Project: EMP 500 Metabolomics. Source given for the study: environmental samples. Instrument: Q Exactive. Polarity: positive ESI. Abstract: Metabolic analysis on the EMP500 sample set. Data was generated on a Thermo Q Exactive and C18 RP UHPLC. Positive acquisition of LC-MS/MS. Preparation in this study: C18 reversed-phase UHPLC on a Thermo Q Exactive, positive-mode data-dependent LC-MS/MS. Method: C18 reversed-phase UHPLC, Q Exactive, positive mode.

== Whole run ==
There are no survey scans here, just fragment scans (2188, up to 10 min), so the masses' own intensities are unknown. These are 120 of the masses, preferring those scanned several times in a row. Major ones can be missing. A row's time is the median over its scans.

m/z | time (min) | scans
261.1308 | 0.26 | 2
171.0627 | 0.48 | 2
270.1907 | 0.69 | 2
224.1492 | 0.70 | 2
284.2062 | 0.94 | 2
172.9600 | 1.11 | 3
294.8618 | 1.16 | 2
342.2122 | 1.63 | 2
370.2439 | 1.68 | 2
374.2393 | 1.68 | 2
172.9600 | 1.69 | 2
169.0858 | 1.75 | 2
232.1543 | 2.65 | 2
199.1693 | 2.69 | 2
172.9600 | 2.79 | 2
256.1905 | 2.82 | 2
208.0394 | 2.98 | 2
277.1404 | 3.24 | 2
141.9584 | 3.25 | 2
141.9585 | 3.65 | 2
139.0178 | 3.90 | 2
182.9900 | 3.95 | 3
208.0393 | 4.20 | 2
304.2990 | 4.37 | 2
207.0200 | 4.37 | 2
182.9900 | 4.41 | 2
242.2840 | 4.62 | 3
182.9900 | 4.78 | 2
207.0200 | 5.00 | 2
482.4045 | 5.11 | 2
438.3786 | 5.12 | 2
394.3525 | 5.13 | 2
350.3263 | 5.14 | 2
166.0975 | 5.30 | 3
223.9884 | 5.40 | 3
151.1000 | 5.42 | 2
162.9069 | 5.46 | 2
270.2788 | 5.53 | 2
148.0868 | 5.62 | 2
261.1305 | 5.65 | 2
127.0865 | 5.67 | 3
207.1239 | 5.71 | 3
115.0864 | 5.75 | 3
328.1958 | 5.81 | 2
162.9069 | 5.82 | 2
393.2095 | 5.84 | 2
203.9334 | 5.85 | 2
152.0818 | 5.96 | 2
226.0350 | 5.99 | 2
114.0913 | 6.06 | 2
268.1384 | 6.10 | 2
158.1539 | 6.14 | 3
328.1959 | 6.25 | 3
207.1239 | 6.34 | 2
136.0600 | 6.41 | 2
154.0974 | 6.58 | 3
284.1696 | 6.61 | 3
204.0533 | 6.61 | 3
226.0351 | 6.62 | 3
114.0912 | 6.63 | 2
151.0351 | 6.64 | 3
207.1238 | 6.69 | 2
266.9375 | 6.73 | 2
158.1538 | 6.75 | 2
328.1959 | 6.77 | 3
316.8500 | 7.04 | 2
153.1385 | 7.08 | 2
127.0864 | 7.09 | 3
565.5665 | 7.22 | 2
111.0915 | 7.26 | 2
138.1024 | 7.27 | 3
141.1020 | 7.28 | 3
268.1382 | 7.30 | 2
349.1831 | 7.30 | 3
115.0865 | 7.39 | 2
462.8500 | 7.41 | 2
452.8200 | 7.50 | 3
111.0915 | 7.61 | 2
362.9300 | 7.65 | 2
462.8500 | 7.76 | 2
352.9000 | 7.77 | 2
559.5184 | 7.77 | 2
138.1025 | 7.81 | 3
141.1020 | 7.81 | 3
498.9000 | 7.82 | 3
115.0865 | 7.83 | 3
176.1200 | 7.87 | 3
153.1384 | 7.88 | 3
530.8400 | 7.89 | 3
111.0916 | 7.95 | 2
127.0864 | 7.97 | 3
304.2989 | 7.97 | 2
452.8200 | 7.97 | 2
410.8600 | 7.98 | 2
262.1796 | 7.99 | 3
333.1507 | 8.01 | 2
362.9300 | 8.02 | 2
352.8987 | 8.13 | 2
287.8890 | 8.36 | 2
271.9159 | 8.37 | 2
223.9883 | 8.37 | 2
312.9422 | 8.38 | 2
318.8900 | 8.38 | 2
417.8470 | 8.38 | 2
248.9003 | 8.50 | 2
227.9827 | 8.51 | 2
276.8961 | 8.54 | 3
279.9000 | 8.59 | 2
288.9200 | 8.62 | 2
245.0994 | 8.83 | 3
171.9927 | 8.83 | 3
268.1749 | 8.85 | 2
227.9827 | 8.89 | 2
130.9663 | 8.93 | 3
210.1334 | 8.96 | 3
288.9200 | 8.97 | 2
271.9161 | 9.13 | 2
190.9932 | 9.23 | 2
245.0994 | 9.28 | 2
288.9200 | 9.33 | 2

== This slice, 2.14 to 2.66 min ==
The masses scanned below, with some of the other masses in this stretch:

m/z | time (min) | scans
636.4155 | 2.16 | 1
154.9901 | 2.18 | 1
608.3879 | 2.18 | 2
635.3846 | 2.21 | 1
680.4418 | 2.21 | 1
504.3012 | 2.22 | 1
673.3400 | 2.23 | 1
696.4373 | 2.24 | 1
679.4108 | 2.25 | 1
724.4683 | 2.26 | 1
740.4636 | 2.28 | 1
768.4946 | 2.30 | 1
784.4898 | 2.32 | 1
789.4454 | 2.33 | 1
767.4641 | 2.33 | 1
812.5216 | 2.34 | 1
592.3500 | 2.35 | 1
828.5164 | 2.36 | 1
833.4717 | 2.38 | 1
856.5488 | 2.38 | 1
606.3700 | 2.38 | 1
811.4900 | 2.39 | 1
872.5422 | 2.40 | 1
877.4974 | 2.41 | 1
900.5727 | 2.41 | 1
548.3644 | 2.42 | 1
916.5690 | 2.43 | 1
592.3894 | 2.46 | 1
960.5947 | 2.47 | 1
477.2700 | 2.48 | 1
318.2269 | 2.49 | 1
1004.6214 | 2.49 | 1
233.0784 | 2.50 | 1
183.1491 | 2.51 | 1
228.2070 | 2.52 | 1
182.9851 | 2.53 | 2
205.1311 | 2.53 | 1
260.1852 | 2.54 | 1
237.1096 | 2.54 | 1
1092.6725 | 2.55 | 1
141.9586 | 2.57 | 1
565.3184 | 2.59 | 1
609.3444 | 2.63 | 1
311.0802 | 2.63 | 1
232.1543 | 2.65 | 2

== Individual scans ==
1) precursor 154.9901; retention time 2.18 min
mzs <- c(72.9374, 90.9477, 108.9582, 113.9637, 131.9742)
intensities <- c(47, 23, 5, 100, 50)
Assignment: Likely inorganic or metal-containing ion. Confidence 0.80.

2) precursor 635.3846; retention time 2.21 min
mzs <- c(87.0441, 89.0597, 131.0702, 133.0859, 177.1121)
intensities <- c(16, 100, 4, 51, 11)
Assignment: Likely HO-PEG14-OH, OCCOCCOCCOCCOCCOCCOCCOCCOCCOCCOCCOCCOCCOCCO (C28H58O15, [M+H]+). Confidence 0.83. Likely class: Organooxygen compounds.
Peak formulas, by exact mass: 87.0441 = C4H7O2+; 89.0597 = C4H9O2+ (piece *CCOCCO); 177.1121 = C8H17O4+ (piece *CCOCCOCCOCCO)
Possible structures for C28H58O15 [M+H]+ (probability): HO-PEG14-OH, OCCOCCOCCOCCOCCOCCOCCOCCOCCOCCOCCOCCOCCOCCO 0.83; not listed 0.17

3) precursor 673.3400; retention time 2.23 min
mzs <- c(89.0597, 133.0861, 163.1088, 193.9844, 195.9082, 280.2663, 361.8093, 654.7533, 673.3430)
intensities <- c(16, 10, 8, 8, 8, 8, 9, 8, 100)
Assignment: Elutes with scan 2, and together they fit one molecule, C28H58O15, as [M+H]+ there and [M+K]+ here. So this ion is probably C28H58KO15+.

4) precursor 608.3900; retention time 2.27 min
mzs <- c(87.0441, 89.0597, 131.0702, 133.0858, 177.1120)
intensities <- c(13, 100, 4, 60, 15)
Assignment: Ion formula probably C32H54N3O8+. Another ion of the same compound would help confirm this. Confidence 0.70.
Peak formulas, by exact mass: 87.0441 = C4H7O2+; 131.0702 = C6H11O3+

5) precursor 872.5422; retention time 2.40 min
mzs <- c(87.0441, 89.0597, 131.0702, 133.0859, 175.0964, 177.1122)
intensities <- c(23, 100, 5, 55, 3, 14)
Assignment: Likely OCCOCCOCCOCCOCCOCCOCCOCCOCCOCCOCCOCCOCCOCCOCCOCCOCCOCCOCCO (C38H78O20, [M+NH4]+). Confidence 0.73. Likely class: Organooxygen compounds.
Peak formulas, by exact mass: 87.0441 = C4H7O2+; 89.0597 = C4H9O2+ (piece *CCOCCO); 131.0702 = C6H11O3+; 177.1122 = C8H17O4+ (piece *CCOCCOCCOCCO)
Possible structures for C38H78O20 [M+NH4]+ (probability): OCCOCCOCCOCCOCCOCCOCCOCCOCCOCCOCCOCCOCCOCCOCCOCCOCCOCCOCCO 0.73; not listed 0.27

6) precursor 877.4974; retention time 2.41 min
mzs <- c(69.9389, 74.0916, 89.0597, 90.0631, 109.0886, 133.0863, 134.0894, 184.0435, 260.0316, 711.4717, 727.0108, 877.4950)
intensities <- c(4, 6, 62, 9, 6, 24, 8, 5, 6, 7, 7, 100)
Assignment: Elutes with scan 5, and the two masses fit one molecule, C38H78O20, as [M+NH4]+ there and [M+Na]+ here. [M+Na]+ of C38H78O20; best candidate, uncertain: OCCOCCOCCOCCOCCOCCOCCOCCOCCOCCOCCOCCOCCOCCOCCOCCOCCOCCOCCO. Confidence 0.68. Likely class: Organooxygen compounds. Another ion of the same compound would help confirm this.
Peak formulas, by exact mass: 89.0597 = C4H9O2+; 260.0316 = C13H8O6+•; 877.4950 = C38H78NaO20+ precursor

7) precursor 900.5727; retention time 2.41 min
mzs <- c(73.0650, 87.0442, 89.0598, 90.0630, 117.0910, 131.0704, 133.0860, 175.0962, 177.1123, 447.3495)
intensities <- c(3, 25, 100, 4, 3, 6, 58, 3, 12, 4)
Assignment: Ion formula probably C40H86NO20+. Confidence 0.51.
Peak formulas, by exact mass: 87.0442 = C4H7O2+; 89.0598 = C4H9O2+; 131.0704 = C6H11O3+; 177.1123 = C8H17O4+

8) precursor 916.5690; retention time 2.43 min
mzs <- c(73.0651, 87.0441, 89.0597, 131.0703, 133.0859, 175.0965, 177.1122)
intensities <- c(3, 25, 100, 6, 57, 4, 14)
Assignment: Likely OCCOCCOCCOCCOCCOCCOCCOCCOCCOCCOCCOCCOCCOCCOCCOCCOCCOCCOCCOCCO (C40H82O21, [M+NH4]+). Confidence 0.77. Likely class: Organooxygen compounds.
Peak formulas, by exact mass: 87.0441 = C4H7O2+; 89.0597 = C4H9O2+ (piece *CCOCCO); 131.0703 = C6H11O3+; 177.1122 = C8H17O4+ (piece *CCOCCOCCOCCO)
Possible structures for C40H82O21 [M+NH4]+ (probability): OCCOCCOCCOCCOCCOCCOCCOCCOCCOCCOCCOCCOCCOCCOCCOCCOCCOCCOCCOCCO 0.77; not listed 0.23

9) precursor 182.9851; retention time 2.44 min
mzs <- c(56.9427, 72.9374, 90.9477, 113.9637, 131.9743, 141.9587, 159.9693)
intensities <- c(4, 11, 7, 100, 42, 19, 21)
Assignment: Likely inorganic or metal-containing ion. Confidence 0.80.

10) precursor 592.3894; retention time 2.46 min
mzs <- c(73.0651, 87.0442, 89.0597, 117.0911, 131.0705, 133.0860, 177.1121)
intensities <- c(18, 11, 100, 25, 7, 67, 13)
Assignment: [M+NH4]+ of C26H54O13; best candidate, uncertain: CCOCCOCCOCCOCCOCCOCCOCCOCCOCCOCCOCCOCCO. Confidence 0.61. Likely class: Organooxygen compounds.
Peak formulas, by exact mass: 73.0651 = C4H9O+; 87.0442 = C4H7O2+; 89.0597 = C4H9O2+; 117.0911 = C6H13O2+; 131.0705 = C6H11O3+; 177.1121 = C8H17O4+
Possible structures for C26H54O13 [M+NH4]+ (probability): CCOCCOCCOCCOCCOCCOCCOCCOCCOCCOCCOCCOCCO 0.61; not listed 0.39

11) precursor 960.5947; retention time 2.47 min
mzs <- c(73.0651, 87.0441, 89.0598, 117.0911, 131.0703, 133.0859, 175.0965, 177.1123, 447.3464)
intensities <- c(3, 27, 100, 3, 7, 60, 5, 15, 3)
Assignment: Likely OCCOCCOCCOCCOCCOCCOCCOCCOCCOCCOCCOCCOCCOCCOCCOCCOCCOCCOCCOCCOCCO (C42H86O22, [M+NH4]+). Confidence 0.77. Likely class: Organooxygen compounds.
Peak formulas, by exact mass: 87.0441 = C4H7O2+; 89.0598 = C4H9O2+ (piece *CCOCCO); 131.0703 = C6H11O3+; 175.0965 = C8H15O4+; 177.1123 = C8H17O4+ (piece *CCOCCOCCOCCO)
Possible structures for C42H86O22 [M+NH4]+ (probability): OCCOCCOCCOCCOCCOCCOCCOCCOCCOCCOCCOCCOCCOCCOCCOCCOCCOCCOCCOCCOCCO 0.77; not listed 0.23

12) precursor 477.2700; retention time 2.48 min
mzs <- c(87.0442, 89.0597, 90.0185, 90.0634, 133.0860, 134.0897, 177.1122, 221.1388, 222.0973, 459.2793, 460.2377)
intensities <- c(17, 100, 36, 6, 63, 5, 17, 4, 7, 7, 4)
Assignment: Low-mass fragments fit 89.0597 C4H9O2+, 87.0442 C4H7O2+. Possible markers: 89.0597 (polyethylene glycol unit).

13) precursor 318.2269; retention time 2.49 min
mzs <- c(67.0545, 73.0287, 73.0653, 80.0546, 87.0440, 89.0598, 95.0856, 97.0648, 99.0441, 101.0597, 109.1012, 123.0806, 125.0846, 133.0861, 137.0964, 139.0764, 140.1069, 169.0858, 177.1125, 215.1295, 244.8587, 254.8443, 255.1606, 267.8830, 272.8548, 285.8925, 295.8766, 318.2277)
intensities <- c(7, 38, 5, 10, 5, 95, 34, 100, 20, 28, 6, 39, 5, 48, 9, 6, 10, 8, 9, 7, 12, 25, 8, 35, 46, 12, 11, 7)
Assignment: Likely formula C16H28O5 ([M+NH4]+, ion C16H32NO5+). This scan alone may not settle the call. Confidence 0.87.
Peak formulas, by exact mass: 67.0545 = C5H7+; 73.0287 = C3H5O2+; 73.0653 = C4H9O+; 87.0440 = C4H7O2+; 89.0598 = C4H9O2+; 95.0856 = C7H11+; 97.0648 = C6H9O+; 99.0441 = C5H7O2+; 101.0597 = C5H9O2+; 109.1012 = C8H13+; 123.0806 = C8H11O+; 137.0964 = C9H13O+; 169.0858 = C9H13O3+; 177.1125 = C8H17O4+; 255.1606 = C14H23O4+; 318.2277 = C16H32NO5+ precursor

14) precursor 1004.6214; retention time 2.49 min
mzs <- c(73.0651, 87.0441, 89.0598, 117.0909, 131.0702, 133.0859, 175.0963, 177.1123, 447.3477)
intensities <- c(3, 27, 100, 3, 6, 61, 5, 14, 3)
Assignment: Likely OCCOCCOCCOCCOCCOCCOCCOCCOCCOCCOCCOCCOCCOCCOCCOCCOCCOCCOCCOCCOCCOCCO (C44H90O23, [M+NH4]+). Confidence 0.75. Likely class: Organooxygen compounds.
Peak formulas, by exact mass: 87.0441 = C4H7O2+; 89.0598 = C4H9O2+ (piece *CCOCCO); 131.0702 = C6H11O3+; 175.0963 = C8H15O4+; 177.1123 = C8H17O4+ (piece *CCOCCOCCOCCO)
Possible structures for C44H90O23 [M+NH4]+ (probability): OCCOCCOCCOCCOCCOCCOCCOCCOCCOCCOCCOCCOCCOCCOCCOCCOCCOCCOCCOCCOCCOCCO 0.75; not listed 0.25

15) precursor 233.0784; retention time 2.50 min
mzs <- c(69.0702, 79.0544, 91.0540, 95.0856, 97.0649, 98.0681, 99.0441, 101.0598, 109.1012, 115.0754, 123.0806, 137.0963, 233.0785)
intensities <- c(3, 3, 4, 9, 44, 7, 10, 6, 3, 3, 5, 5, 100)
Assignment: Likely formula C11H14O4 ([M+Na]+, ion C11H14NaO4+). This scan alone may not settle the call. Confidence 0.85.
Peak formulas, by exact mass: 69.0702 = C5H9+; 79.0544 = C6H7+; 91.0540 = C7H7+; 95.0856 = C7H11+; 97.0649 = C6H9O+; 99.0441 = C5H7O2+; 101.0598 = C5H9O2+; 109.1012 = C8H13+; 115.0754 = C6H11O2+; 123.0806 = C8H11O+; 137.0963 = C9H13O+ (loss of C2HNaO3); 233.0785 = C11H14NaO4+ precursor

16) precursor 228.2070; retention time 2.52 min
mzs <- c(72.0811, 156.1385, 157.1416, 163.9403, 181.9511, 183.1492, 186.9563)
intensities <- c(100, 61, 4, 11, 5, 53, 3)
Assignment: Ion formula probably C12H26N3O+. Confidence 0.58.
Peak formulas, by exact mass: 72.0811 = C4H10N+; 156.1385 = C9H18NO+ (loss of C3H8N2); 183.1492 = C10H19N2O+ (loss of C2H7N)

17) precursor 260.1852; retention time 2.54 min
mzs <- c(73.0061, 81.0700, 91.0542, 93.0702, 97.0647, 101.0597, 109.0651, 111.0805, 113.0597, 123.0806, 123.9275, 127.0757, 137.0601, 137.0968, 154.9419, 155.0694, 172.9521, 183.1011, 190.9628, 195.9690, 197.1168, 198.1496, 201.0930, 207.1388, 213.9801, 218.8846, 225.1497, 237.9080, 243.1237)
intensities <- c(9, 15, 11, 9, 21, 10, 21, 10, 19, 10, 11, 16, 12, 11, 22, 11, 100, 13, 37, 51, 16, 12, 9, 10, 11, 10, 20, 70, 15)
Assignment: Ion formula probably C13H26NO4+.

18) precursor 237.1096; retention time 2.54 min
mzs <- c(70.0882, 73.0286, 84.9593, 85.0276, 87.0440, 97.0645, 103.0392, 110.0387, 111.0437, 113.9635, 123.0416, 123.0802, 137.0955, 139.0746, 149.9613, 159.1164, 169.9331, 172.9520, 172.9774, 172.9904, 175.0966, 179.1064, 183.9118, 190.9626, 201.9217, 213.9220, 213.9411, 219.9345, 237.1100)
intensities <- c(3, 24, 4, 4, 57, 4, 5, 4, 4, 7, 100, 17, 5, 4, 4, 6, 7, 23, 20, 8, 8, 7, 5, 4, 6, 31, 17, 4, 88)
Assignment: Likely formula C11H18O4 ([M+Na]+, ion C11H18NaO4+). This scan alone may not settle the call. Confidence 0.76.
Peak formulas, by exact mass: 73.0286 = C3H5O2+; 87.0440 = C4H7O2+; 97.0645 = C6H9O+; 103.0392 = C4H7O3+; 111.0437 = C6H7O2+; 123.0416 = C5H8NaO2+; 123.0802 = C8H11O+; 137.0955 = C9H13O+; 175.0966 = C8H15O4+ (loss of C3H3Na); 179.1064 = C11H15O2+; 237.1100 = C11H18NaO4+ precursor

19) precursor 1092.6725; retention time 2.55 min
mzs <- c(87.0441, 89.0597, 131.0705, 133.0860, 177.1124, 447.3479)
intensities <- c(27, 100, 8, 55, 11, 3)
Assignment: Likely OCCOCCOCCOCCOCCOCCOCCOCCOCCOCCOCCOCCOCCOCCOCCOCCOCCOCCOCCOCCOCCOCCOCCOCCO (C48H98O25, [M+NH4]+). Confidence 0.71.
Peak formulas, by exact mass: 87.0441 = C4H7O2+; 89.0597 = C4H9O2+ (piece *CCOCCO); 131.0705 = C6H11O3+; 177.1124 = C8H17O4+ (piece *CCOCCOCCOCCO)
Possible structures for C48H98O25 [M+NH4]+ (probability): OCCOCCOCCOCCOCCOCCOCCOCCOCCOCCOCCOCCOCCOCCOCCOCCOCCOCCOCCOCCOCCOCCOCCOCCO 0.71; not listed 0.29

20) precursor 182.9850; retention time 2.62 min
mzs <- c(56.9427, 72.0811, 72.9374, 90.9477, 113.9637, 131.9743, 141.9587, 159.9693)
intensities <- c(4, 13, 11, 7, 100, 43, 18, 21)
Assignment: Likely inorganic or metal-containing ion. Confidence 0.80.

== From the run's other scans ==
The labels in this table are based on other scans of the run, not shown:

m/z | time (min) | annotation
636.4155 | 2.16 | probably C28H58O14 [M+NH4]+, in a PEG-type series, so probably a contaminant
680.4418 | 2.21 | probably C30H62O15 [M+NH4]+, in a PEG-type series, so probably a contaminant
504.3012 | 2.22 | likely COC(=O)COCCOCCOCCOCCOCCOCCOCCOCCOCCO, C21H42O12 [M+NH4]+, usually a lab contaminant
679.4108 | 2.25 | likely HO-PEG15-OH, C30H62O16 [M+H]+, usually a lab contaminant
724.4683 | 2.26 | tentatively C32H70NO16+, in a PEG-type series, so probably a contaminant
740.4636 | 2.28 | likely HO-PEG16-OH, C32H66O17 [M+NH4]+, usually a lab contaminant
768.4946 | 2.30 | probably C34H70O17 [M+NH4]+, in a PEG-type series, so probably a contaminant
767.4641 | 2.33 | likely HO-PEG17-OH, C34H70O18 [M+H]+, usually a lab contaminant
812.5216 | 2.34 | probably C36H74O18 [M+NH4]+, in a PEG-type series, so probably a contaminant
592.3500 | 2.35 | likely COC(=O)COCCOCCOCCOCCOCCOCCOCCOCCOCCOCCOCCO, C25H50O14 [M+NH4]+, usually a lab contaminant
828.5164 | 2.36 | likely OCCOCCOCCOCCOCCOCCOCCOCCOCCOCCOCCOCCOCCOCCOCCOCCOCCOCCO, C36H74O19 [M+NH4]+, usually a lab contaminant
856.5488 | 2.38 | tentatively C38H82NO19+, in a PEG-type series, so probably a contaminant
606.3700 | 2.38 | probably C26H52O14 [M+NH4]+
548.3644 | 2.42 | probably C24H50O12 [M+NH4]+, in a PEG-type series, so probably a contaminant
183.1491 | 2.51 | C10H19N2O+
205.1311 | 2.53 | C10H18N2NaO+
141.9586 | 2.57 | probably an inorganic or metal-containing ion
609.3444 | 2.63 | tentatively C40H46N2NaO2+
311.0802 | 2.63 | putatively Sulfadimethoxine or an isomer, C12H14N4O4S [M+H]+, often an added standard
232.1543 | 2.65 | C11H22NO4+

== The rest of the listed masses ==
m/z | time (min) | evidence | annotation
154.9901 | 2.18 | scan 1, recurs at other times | probably an inorganic or metal-containing ion (perhaps background, or a peak's tail)
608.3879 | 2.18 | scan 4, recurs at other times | tentatively C32H54N3O8+ (perhaps background, or a peak's tail)
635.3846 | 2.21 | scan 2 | likely HO-PEG14-OH, C28H58O15 [M+H]+, usually a lab contaminant
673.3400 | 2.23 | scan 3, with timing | probably [M+K]+ of the molecule that gives 635.3846 (likely HO-PEG14-OH), usually a lab contaminant
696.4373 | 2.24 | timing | probably [M+NH4]+ of the molecule that gives 679.4108 (likely HO-PEG15-OH), usually a lab contaminant
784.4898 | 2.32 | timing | probably [M+NH4]+ of the molecule that gives 767.4641 (likely HO-PEG17-OH), usually a lab contaminant
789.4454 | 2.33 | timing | probably [M+Na]+ of the molecule that gives 767.4641 (likely HO-PEG17-OH), usually a lab contaminant
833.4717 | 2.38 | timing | probably [M+Na]+ of the molecule that gives 828.5164 (C36H74O19), usually a lab contaminant
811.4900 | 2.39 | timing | probably [M+H]+ of the molecule that gives 828.5164 (C36H74O19), usually a lab contaminant
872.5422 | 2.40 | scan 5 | likely OCCOCCOCCOCCOCCOCCOCCOCCOCCOCCOCCOCCOCCOCCOCCOCCOCCOCCOCCO, C38H78O20 [M+NH4]+, usually a lab contaminant
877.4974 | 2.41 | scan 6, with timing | probably [M+Na]+ of the molecule that gives 872.5422 (C38H78O20), usually a lab contaminant
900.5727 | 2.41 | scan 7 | tentatively C40H86NO20+, in a PEG-type series, so probably a contaminant
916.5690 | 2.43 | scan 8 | likely OCCOCCOCCOCCOCCOCCOCCOCCOCCOCCOCCOCCOCCOCCOCCOCCOCCOCCOCCOCCO, C40H82O21 [M+NH4]+, usually a lab contaminant
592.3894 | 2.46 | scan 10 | tentatively CCOCCOCCOCCOCCOCCOCCOCCOCCOCCOCCOCCOCCO, C26H54O13 [M+NH4]+, usually a lab contaminant
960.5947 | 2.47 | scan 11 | likely OCCOCCOCCOCCOCCOCCOCCOCCOCCOCCOCCOCCOCCOCCOCCOCCOCCOCCOCCOCCOCCO, C42H86O22 [M+NH4]+, usually a lab contaminant
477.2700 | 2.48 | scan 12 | no label
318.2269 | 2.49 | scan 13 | probably C16H28O5 [M+NH4]+
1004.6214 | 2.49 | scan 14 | likely OCCOCCOCCOCCOCCOCCOCCOCCOCCOCCOCCOCCOCCOCCOCCOCCOCCOCCOCCOCCOCCOCCO, C44H90O23 [M+NH4]+, usually a lab contaminant
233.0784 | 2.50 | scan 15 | probably C11H14O4 [M+Na]+
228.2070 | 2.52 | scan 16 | tentatively C12H26N3O+
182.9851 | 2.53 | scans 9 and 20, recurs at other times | probably an inorganic or metal-containing ion (perhaps background, or a peak's tail)
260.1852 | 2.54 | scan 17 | tentatively C13H26NO4+
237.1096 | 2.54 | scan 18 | probably C11H18O4 [M+Na]+
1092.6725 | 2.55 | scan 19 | likely OCCOCCOCCOCCOCCOCCOCCOCCOCCOCCOCCOCCOCCOCCOCCOCCOCCOCCOCCOCCOCCOCCOCCOCCO, C48H98O25 [M+NH4]+, usually a lab contaminant
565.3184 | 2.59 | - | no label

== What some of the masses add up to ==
- At 2.21 min, 2 masses probably come from one molecule, likely HO-PEG14-OH (C28H58O15), usually a lab contaminant: 635.3846 [M+H]+ and 673.3400 [M+K]+.
- At 2.25 min, 2 masses probably come from one molecule, likely HO-PEG15-OH (C30H62O16), usually a lab contaminant: 679.4108 [M+H]+ and 696.4373 [M+NH4]+.
- At 2.33 min, 3 masses probably come from one molecule, likely HO-PEG17-OH (C34H70O18), usually a lab contaminant: 767.4641 [M+H]+, 789.4454 [M+Na]+ and 784.4898 [M+NH4]+.
- At 2.36 min, 3 masses probably come from one molecule, likely OCCOCCOCCOCCOCCOCCOCCOCCOCCOCCOCCOCCOCCOCCOCCOCCOCCOCCO (C36H74O19), usually a lab contaminant: 828.5164 [M+NH4]+, 811.4900 [M+H]+ and 833.4717 [M+Na]+.
- At 2.40 min, 2 masses probably come from one molecule, likely OCCOCCOCCOCCOCCOCCOCCOCCOCCOCCOCCOCCOCCOCCOCCOCCOCCOCCOCCO (C38H78O20), usually a lab contaminant: 872.5422 [M+NH4]+ and 877.4974 [M+Na]+.